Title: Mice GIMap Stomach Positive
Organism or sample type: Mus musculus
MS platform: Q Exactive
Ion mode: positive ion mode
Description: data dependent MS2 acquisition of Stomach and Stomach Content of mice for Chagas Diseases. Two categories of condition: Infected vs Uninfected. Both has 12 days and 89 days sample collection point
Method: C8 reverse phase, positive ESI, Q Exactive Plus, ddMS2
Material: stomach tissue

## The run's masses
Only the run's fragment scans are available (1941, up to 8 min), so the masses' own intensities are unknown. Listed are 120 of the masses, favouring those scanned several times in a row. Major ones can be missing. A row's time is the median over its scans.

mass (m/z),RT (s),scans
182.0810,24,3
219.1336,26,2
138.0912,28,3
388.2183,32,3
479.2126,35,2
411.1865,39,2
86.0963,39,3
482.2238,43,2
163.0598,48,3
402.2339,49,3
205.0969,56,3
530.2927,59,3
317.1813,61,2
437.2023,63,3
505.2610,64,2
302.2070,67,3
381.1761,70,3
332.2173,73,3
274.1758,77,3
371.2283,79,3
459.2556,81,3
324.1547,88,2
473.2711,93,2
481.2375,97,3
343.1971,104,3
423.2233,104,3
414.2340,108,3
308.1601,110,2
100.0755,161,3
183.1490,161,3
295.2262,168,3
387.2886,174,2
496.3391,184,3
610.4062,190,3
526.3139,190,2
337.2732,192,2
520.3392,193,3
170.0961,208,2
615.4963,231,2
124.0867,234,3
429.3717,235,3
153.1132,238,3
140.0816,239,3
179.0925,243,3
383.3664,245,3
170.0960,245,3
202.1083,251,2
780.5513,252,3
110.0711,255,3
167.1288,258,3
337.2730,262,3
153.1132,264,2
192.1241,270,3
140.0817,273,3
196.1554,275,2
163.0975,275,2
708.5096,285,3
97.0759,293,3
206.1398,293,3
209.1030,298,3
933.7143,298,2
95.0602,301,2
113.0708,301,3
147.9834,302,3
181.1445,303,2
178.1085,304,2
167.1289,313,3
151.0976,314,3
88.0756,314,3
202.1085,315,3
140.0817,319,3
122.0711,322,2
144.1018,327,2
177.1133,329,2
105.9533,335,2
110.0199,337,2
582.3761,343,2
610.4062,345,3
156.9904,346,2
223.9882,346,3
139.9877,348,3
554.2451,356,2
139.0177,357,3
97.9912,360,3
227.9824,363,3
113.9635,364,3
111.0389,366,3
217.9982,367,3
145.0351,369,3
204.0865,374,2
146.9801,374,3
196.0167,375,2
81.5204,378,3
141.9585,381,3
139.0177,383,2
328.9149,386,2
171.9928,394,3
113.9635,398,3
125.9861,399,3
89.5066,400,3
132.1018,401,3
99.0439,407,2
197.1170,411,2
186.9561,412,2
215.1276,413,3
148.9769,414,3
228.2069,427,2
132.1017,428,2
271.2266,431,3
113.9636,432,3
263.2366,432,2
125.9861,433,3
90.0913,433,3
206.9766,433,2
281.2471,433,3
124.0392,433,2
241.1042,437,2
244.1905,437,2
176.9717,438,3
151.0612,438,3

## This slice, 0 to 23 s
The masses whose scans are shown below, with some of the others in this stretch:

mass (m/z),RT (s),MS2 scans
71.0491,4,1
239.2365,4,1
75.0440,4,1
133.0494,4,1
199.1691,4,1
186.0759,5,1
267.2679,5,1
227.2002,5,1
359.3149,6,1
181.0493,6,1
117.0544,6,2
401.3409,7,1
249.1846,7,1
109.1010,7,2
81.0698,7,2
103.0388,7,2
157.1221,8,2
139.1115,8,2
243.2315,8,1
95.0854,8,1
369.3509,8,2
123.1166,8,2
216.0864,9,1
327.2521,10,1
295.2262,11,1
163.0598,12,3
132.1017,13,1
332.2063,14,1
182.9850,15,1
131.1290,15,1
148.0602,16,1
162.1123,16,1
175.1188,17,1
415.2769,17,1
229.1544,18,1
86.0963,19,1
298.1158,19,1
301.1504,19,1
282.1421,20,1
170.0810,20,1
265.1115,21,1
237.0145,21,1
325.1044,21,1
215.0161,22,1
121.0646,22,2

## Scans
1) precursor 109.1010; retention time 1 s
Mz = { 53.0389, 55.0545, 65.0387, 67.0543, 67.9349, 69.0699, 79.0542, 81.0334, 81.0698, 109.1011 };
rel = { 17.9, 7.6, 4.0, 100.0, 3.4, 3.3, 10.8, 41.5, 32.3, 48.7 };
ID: The ion is C8H13+. Confidence 1.00.
Assigned peaks:
m/z 109.1011 C8H13+ (precursor)
m/z 81.0698 C6H9+ (C2H4 lost)
m/z 79.0542 C6H7+ (C2H6 lost)
m/z 67.0543 C5H7+ (C3H6 lost)
m/z 65.0387 C5H5+ (C3H8 lost)
m/z 55.0545 C4H7+ (C4H6 lost)
m/z 53.0389 C4H5+ (C4H8 lost)

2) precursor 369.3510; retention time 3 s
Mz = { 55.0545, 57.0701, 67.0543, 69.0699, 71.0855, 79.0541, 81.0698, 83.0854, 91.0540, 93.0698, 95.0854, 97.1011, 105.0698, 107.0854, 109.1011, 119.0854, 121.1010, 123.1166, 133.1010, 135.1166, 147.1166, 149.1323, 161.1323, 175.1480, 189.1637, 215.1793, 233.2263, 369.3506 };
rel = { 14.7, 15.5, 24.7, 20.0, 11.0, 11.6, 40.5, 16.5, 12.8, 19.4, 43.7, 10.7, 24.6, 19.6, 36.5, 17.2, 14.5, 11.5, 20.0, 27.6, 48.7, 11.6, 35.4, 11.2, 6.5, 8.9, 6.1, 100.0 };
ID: The ion is C27H45+. Confidence 1.00. Class: Steroids and steroid derivatives.
Assigned peaks:
m/z 369.3506 C27H45+ (precursor)
m/z 233.2263 C17H29+
m/z 215.1793 C16H23+
m/z 189.1637 C14H21+
m/z 175.1480 C13H19+
m/z 161.1323 C12H17+
m/z 149.1323 C11H17+
m/z 147.1166 C11H15+
m/z 135.1166 C10H15+
m/z 133.1010 C10H13+
m/z 123.1166 C9H15+
m/z 121.1010 C9H13+
m/z 119.0854 C9H11+
m/z 109.1011 C8H13+
m/z 107.0854 C8H11+
m/z 105.0698 C8H9+
m/z 97.1011 C7H13+
m/z 95.0854 C7H11+
m/z 93.0698 C7H9+
m/z 91.0540 C7H7+
m/z 83.0854 C6H11+
m/z 81.0698 C6H9+
m/z 79.0541 C6H7+
m/z 71.0855 C5H11+
m/z 69.0699 C5H9+
m/z 67.0543 C5H7+
m/z 57.0701 C4H9+
m/z 55.0545 C4H7+

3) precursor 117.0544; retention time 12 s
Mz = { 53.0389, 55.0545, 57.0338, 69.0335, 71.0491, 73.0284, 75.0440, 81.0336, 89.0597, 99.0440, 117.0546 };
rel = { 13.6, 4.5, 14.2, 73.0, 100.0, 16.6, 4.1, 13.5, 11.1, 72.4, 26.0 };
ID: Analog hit: Monomethyl glutaric acid | COC(=O)CCCC(=O)O | [M+H-H2O]+ | delta -12.0000 | -C. That gives C5H9O3+. The link is tentative.
Assigned peaks:
m/z 117.0546 C5H9O3+ (precursor)
m/z 99.0440 C5H7O2+ (H2O lost)
m/z 81.0336 C5H5O+ (2 H2O lost)
m/z 73.0284 C3H5O2+ (C2H4O lost)
m/z 71.0491 C4H7O+ (CH2O2 lost)
m/z 69.0335 C4H5O+ (CH4O2 lost)
m/z 57.0338 C3H5O+ (C2H4O2 lost)
m/z 55.0545 C4H7+ (CH2O3 lost)
m/z 53.0389 C4H5+ (CH2O2 + H2O lost)

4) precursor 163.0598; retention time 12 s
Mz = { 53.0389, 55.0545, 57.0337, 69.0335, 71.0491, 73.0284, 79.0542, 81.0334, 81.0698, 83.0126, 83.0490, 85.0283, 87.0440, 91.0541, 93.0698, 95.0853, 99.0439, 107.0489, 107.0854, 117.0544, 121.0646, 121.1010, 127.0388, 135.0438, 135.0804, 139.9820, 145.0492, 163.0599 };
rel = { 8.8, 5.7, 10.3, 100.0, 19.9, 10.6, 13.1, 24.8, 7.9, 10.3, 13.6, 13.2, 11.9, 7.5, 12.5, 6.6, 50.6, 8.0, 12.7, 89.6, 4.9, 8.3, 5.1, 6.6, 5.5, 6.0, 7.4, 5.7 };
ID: The ion is C6H11O5+. Confidence 1.00.
Assigned peaks:
m/z 163.0599 C6H11O5+ (precursor)
m/z 145.0492 C6H9O4+ (H2O lost)
m/z 127.0388 C6H7O3+ (2 H2O lost)
m/z 117.0544 C5H9O3+ (CH2O2 lost)
m/z 99.0439 C5H7O2+ (CH2O2 + H2O lost)
m/z 87.0440 C4H7O2+ (C2H4O3 lost)
m/z 85.0283 C4H5O2+ (C2H6O3 lost)
m/z 83.0490 C5H7O+ (CH4O4 lost)
m/z 83.0126 C4H3O2+
m/z 81.0334 C5H5O+
m/z 73.0284 C3H5O2+ (C3H6O3 lost)
m/z 71.0491 C4H7O+ (C2H4O4 lost)
m/z 69.0335 C4H5O+ (C2H6O4 lost)
m/z 57.0337 C3H5O+
m/z 55.0545 C4H7+
m/z 53.0389 C4H5+

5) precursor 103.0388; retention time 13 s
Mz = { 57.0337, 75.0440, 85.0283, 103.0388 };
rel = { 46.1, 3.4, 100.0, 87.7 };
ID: The ion is C4H7O3+. May be an in-source fragment. Confidence 1.00.
Assigned peaks:
m/z 103.0388 C4H7O3+ (precursor)
m/z 85.0283 C4H5O2+ (H2O lost)
m/z 57.0337 C3H5O+ (CH2O2 lost)

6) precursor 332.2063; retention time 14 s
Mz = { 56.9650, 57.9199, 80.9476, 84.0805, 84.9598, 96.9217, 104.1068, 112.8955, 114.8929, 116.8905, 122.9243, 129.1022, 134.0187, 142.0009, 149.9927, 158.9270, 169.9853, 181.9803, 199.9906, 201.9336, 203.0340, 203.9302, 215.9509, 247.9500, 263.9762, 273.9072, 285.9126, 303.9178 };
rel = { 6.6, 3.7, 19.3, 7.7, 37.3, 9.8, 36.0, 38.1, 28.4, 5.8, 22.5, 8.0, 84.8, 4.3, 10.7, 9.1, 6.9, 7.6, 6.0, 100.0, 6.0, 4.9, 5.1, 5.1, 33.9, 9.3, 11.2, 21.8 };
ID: Low-mass fragments fit 129.1022 C6H13N2O+, 104.1068 C5H14NO+, 84.0805 C5H10N+. Commonly read as 104.1068 (choline), though other structures fit. No confident formula. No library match.

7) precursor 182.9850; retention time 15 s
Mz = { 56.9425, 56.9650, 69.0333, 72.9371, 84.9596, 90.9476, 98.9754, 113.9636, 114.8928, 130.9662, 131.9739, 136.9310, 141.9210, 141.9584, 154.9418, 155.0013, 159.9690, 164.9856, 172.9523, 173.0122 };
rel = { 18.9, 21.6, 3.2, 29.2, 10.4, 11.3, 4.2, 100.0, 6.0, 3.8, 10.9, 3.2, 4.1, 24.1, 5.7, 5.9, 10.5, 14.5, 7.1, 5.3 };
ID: Likely inorganic or metal-containing ion. Confidence 0.80.

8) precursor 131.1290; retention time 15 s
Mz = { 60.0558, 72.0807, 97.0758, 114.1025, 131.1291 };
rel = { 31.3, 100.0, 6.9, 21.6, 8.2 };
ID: The ion is C5H15N4+. Confidence 1.00. Class: Organonitrogen compounds.
Assigned peaks:
m/z 131.1291 C5H15N4+ (precursor)
m/z 114.1025 C5H12N3+ (NH3 lost)
m/z 72.0807 C4H10N+ (CH5N3 lost)

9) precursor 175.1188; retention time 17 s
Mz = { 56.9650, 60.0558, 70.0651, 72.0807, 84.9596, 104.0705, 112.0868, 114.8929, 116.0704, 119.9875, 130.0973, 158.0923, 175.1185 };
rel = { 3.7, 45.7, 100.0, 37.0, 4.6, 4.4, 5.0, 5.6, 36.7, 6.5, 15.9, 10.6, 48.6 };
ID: Putatively Arginine (C6H14N4O2, [M+H]+): NC(=N)NCCCC(N)C(=O)O.
Assigned peaks:
m/z 175.1185 C6H15N4O2+ (precursor)
m/z 158.0923 C6H12N3O2+ (NH3 lost)
m/z 130.0973 C5H12N3O+ (CH3NO lost)
m/z 116.0704 C5H10NO2+ from *CCCC(N)C(=O)O
m/z 112.0868 C5H10N3+ (CH5NO2 lost)
m/z 72.0807 C4H10N+
m/z 70.0651 C4H8N+

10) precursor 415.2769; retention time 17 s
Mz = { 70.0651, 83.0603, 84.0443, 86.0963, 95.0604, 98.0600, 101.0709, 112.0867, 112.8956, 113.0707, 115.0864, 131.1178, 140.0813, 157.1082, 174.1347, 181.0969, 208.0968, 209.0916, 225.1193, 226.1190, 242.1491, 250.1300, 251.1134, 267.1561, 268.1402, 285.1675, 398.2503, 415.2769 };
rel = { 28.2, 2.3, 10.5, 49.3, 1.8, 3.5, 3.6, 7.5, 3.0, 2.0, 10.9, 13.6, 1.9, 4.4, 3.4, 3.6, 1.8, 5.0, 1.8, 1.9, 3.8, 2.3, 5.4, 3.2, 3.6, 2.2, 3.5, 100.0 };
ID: C17H35N8O4+; most likely C17H34N8O4 as [M+H]+. No structure assigned. Confidence 0.97.
Structure candidates for C17H34N8O4 [M+H]+, most likely first:
CC(C)CC(N)C(=O)NC(CCC(N)=O)C(=O)NC(CCCNC(=N)N)C(N)=O (in silico) 0.13
other 0.87
Assigned peaks:
m/z 415.2769 C17H35N8O4+ (precursor)
m/z 398.2503 C17H32N7O4+ (NH3 lost)
m/z 285.1675 C11H21N6O3+
m/z 268.1402 C11H18N5O3+
m/z 267.1561 C11H19N6O2+
m/z 242.1491 C11H20N3O3+
m/z 209.0916 C10H13N2O3+
m/z 181.0969 C9H13N2O2+
m/z 174.1347 C6H16N5O+
m/z 157.1082 C6H13N4O+
m/z 131.1178 C6H15N2O+
m/z 115.0864 C5H11N2O+
m/z 113.0707 C5H9N2O+
m/z 112.0867 C5H10N3+
m/z 101.0709 C4H9N2O+
m/z 98.0600 C5H8NO+
m/z 86.0963 C5H12N+
m/z 84.0443 C4H6NO+
m/z 83.0603 C4H7N2+
m/z 70.0651 C4H8N+

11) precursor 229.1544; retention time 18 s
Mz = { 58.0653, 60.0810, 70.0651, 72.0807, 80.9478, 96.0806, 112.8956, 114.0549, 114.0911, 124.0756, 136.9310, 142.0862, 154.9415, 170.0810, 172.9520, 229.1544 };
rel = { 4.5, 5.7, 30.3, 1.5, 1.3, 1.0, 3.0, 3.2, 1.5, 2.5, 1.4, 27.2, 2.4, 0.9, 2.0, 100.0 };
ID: [M]+ of C11H21N2O3; best candidate, uncertain: Tmap, CC(C(=O)N1CCCC1C(=O)[O-])[N+](C)(C)C. Confidence 0.68.
Structure candidates for C11H20N2O3 [M]+, most likely first:
Tmap, CC(C(=O)N1CCCC1C(=O)[O-])[N+](C)(C)C 0.68
other 0.32
Assigned peaks:
m/z 229.1544 C11H21N2O3+ (precursor)
m/z 142.0862 C7H12NO2+ (C4H9NO lost)
m/z 124.0756 C7H10NO+
m/z 114.0911 C6H12NO+
m/z 114.0549 C5H8NO2+
m/z 72.0807 C4H10N+
m/z 70.0651 C4H8N+
m/z 60.0810 C3H10N+
m/z 58.0653 C3H8N+

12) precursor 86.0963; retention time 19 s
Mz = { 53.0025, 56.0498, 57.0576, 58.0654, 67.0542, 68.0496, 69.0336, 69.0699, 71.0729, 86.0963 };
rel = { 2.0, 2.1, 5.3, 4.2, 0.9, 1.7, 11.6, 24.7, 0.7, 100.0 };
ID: C5H12N+; most likely C5H11N as [M+H]+. No structure assigned. Confidence 0.80.
Structure candidates for C5H11N [M+H]+, most likely first:
pentan-2-imine, CCCC(C)=N 0.07
Piperidine, C1CCNCC1 0.07
other 0.86
Assigned peaks:
m/z 86.0963 C5H12N+ (precursor)
m/z 69.0699 C5H9+ (NH3 lost)
m/z 58.0654 C3H8N+ (C2H4 lost)
m/z 56.0498 C3H6N+ (C2H6 lost)

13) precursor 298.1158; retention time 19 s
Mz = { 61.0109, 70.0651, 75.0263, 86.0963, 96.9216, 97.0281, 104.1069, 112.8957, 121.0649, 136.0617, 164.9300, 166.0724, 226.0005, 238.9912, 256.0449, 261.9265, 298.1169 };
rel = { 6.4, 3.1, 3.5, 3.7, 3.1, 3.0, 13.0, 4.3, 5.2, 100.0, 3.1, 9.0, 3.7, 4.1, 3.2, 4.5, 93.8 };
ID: Tentative composition C11H21KN3O4+. Another ion of the same compound would help confirm this.

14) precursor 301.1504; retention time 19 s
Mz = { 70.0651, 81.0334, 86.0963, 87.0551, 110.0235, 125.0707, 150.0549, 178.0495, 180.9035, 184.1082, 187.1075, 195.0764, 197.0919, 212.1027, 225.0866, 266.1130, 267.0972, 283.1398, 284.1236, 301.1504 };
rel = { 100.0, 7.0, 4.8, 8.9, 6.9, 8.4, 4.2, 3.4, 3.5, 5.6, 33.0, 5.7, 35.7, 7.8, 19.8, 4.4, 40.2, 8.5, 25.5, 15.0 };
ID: Precursor loses NH3 to 284.1236. Low-mass fragments fit 125.0707 C6H9N2O+, 110.0235 C5H4NO2+, 87.0551 C3H7N2O+, 81.0334 C5H5O+, 70.0651 C4H8N+. Commonly read as 70.0651 (proline immonium), though other structures fit. No confident formula. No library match.

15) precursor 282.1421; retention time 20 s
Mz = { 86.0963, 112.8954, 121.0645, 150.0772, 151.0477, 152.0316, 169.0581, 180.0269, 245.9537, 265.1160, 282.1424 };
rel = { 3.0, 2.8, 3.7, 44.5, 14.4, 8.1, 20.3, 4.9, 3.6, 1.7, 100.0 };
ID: C11H21N3NaO4+; most likely C11H21N3O4 as [M+Na]+. No structure assigned. Another ion of the same compound would help confirm this. Confidence 0.92.
Assigned peaks:
m/z 282.1424 C11H21N3NaO4+ (precursor)
m/z 180.0269 C6H7NNaO4+
m/z 169.0581 C5H10N2NaO3+
m/z 152.0316 C5H7NNaO3+
m/z 151.0477 C5H8N2NaO2+
m/z 121.0645 C8H9O+
m/z 86.0963 C5H12N+

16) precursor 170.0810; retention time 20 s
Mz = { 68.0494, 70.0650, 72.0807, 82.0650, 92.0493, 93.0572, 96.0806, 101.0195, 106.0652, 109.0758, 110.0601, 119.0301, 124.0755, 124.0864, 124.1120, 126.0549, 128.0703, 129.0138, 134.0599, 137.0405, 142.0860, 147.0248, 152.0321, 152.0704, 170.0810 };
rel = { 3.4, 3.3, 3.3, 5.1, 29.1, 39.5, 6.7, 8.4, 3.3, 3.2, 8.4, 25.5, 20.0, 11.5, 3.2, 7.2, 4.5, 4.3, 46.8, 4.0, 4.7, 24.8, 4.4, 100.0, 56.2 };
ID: C8H12NO3+; most likely C8H11NO3 as [M+H]+. No structure assigned. Confidence 0.77.
Structure candidates for C8H11NO3 [M+H]+, most likely first:
pyridoxine, Cc1ncc(CO)c(CO)c1O 0.18
1-pyridin-3-ylpropane-1,2,3-triol, OCC(O)C(O)c1cccnc1 0.04
other 0.78
Assigned peaks:
m/z 170.0810 C8H12NO3+ (precursor)
m/z 152.0704 C8H10NO2+ (H2O lost)
m/z 142.0860 C7H12NO2+ (CO lost)
m/z 134.0599 C8H8NO+ (2 H2O lost)
m/z 128.0703 C6H10NO2+ (C2H2O lost)
m/z 126.0549 C6H8NO2+ (C2H4O lost)
m/z 124.0755 C7H10NO+ (CH2O2 lost)
m/z 110.0601 C6H8NO+ (C2H4O2 lost)
m/z 96.0806 C6H10N+ (C2H2O3 lost)
m/z 93.0572 C6H7N+•
m/z 92.0493 C6H6N+ (C2H6O3 lost)
m/z 82.0650 C5H8N+ (C3H4O3 lost)

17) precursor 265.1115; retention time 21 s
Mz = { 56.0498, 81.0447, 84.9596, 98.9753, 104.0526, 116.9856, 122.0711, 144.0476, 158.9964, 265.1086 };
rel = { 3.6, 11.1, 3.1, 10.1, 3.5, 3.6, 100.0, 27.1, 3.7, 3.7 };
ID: The ion is C12H17N4OS+. Confidence 1.00. Class: Diazines.
Assigned peaks:
m/z 265.1086 C12H17N4OS+ (precursor)
m/z 144.0476 C6H10NOS+
m/z 122.0711 C6H8N3+
m/z 81.0447 C4H5N2+

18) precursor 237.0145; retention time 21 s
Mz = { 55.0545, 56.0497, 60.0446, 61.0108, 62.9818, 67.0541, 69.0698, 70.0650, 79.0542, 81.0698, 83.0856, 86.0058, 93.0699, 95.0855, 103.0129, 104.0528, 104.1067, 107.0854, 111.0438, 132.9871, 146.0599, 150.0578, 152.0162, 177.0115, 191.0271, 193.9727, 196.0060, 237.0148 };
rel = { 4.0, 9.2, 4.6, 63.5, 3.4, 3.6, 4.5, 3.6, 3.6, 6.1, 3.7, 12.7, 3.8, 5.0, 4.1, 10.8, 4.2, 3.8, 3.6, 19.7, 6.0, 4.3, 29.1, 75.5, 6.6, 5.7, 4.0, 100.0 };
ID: C10H9N2OS2+; most likely C10H8N2OS2 as [M+H]+. No structure assigned. Confidence 0.93.
Structure candidates for C10H8N2OS2 [M+H]+, most likely first:
2-(4,5-dihydro-1,3-thiazol-2-yl)-1,3-benzothiazol-6-ol, Oc1ccc2nc(C3=NCCS3)sc2c1 0.52
2-(4,5-dihydro-1,3-thiazol-2-yl)-1,2-benzothiazol-3-one, O=c1c2ccccc2sn1C1=NCCS1 0.04
2-(4,5-dihydro-1,3-thiazol-2-yl)-1,3-benzothiazol-4-ol, Oc1cccc2sc(C3=NCCS3)nc12 0.04
other 0.40
Assigned peaks:
m/z 237.0148 C10H9N2OS2+ (precursor)
m/z 191.0271 C9H7N2OS+ (CH2S lost)
m/z 177.0115 C8H5N2OS+ (C2H4S lost)
m/z 152.0162 C7H6NOS+ (C3H3NS lost)
m/z 146.0599 C9H8NO+ (CHNS2 lost)
m/z 86.0058 C3H4NS+
m/z 79.0542 C6H7+
m/z 61.0108 C2H5S+

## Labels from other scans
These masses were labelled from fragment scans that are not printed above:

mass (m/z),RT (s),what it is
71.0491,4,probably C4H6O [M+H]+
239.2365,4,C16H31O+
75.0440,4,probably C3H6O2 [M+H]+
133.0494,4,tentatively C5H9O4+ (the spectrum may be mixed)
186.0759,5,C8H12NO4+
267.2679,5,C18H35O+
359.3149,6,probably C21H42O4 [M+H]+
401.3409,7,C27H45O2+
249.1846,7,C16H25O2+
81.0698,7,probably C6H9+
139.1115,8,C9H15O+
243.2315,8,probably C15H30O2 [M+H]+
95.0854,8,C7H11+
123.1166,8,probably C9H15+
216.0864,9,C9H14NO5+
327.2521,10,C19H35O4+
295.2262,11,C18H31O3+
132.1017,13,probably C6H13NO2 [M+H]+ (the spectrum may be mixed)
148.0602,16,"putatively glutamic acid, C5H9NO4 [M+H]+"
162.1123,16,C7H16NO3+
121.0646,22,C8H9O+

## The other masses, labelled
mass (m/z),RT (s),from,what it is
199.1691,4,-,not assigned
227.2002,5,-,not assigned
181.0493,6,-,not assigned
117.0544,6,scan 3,C5H9O3+
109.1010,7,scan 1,C8H13+
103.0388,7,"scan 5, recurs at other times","C4H7O3+ (perhaps background, or a peak's tail)"
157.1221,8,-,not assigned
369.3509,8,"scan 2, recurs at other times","C27H45+ (perhaps background, or a peak's tail)"
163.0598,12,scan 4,C6H11O5+
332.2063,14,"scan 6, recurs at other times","not assigned (perhaps background, or a peak's tail)"
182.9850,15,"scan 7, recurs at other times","probably an inorganic or metal-containing ion (perhaps background, or a peak's tail)"
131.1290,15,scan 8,C5H15N4+
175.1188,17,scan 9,"putatively Arginine, C6H14N4O2 [M+H]+"
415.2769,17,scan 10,probably C17H34N8O4 [M+H]+
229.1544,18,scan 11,"tentatively Tmap, C11H21N2O3 [M]+"
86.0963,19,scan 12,probably C5H11N [M+H]+
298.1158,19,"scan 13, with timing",probably [M+K]+ of the molecule that gives 282.1421 (C11H21N3O4)
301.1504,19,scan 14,not assigned
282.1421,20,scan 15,probably C11H21N3O4 [M+Na]+
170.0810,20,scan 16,probably C8H11NO3 [M+H]+
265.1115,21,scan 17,C12H17N4OS+
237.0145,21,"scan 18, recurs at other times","probably C10H8N2OS2 [M+H]+ (perhaps background, or a peak's tail)"
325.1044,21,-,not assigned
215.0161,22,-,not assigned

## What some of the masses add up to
- At 20 s, 2 masses probably come from one molecule, C11H21N3O4: 282.1421 [M+Na]+ and 298.1158 [M+K]+.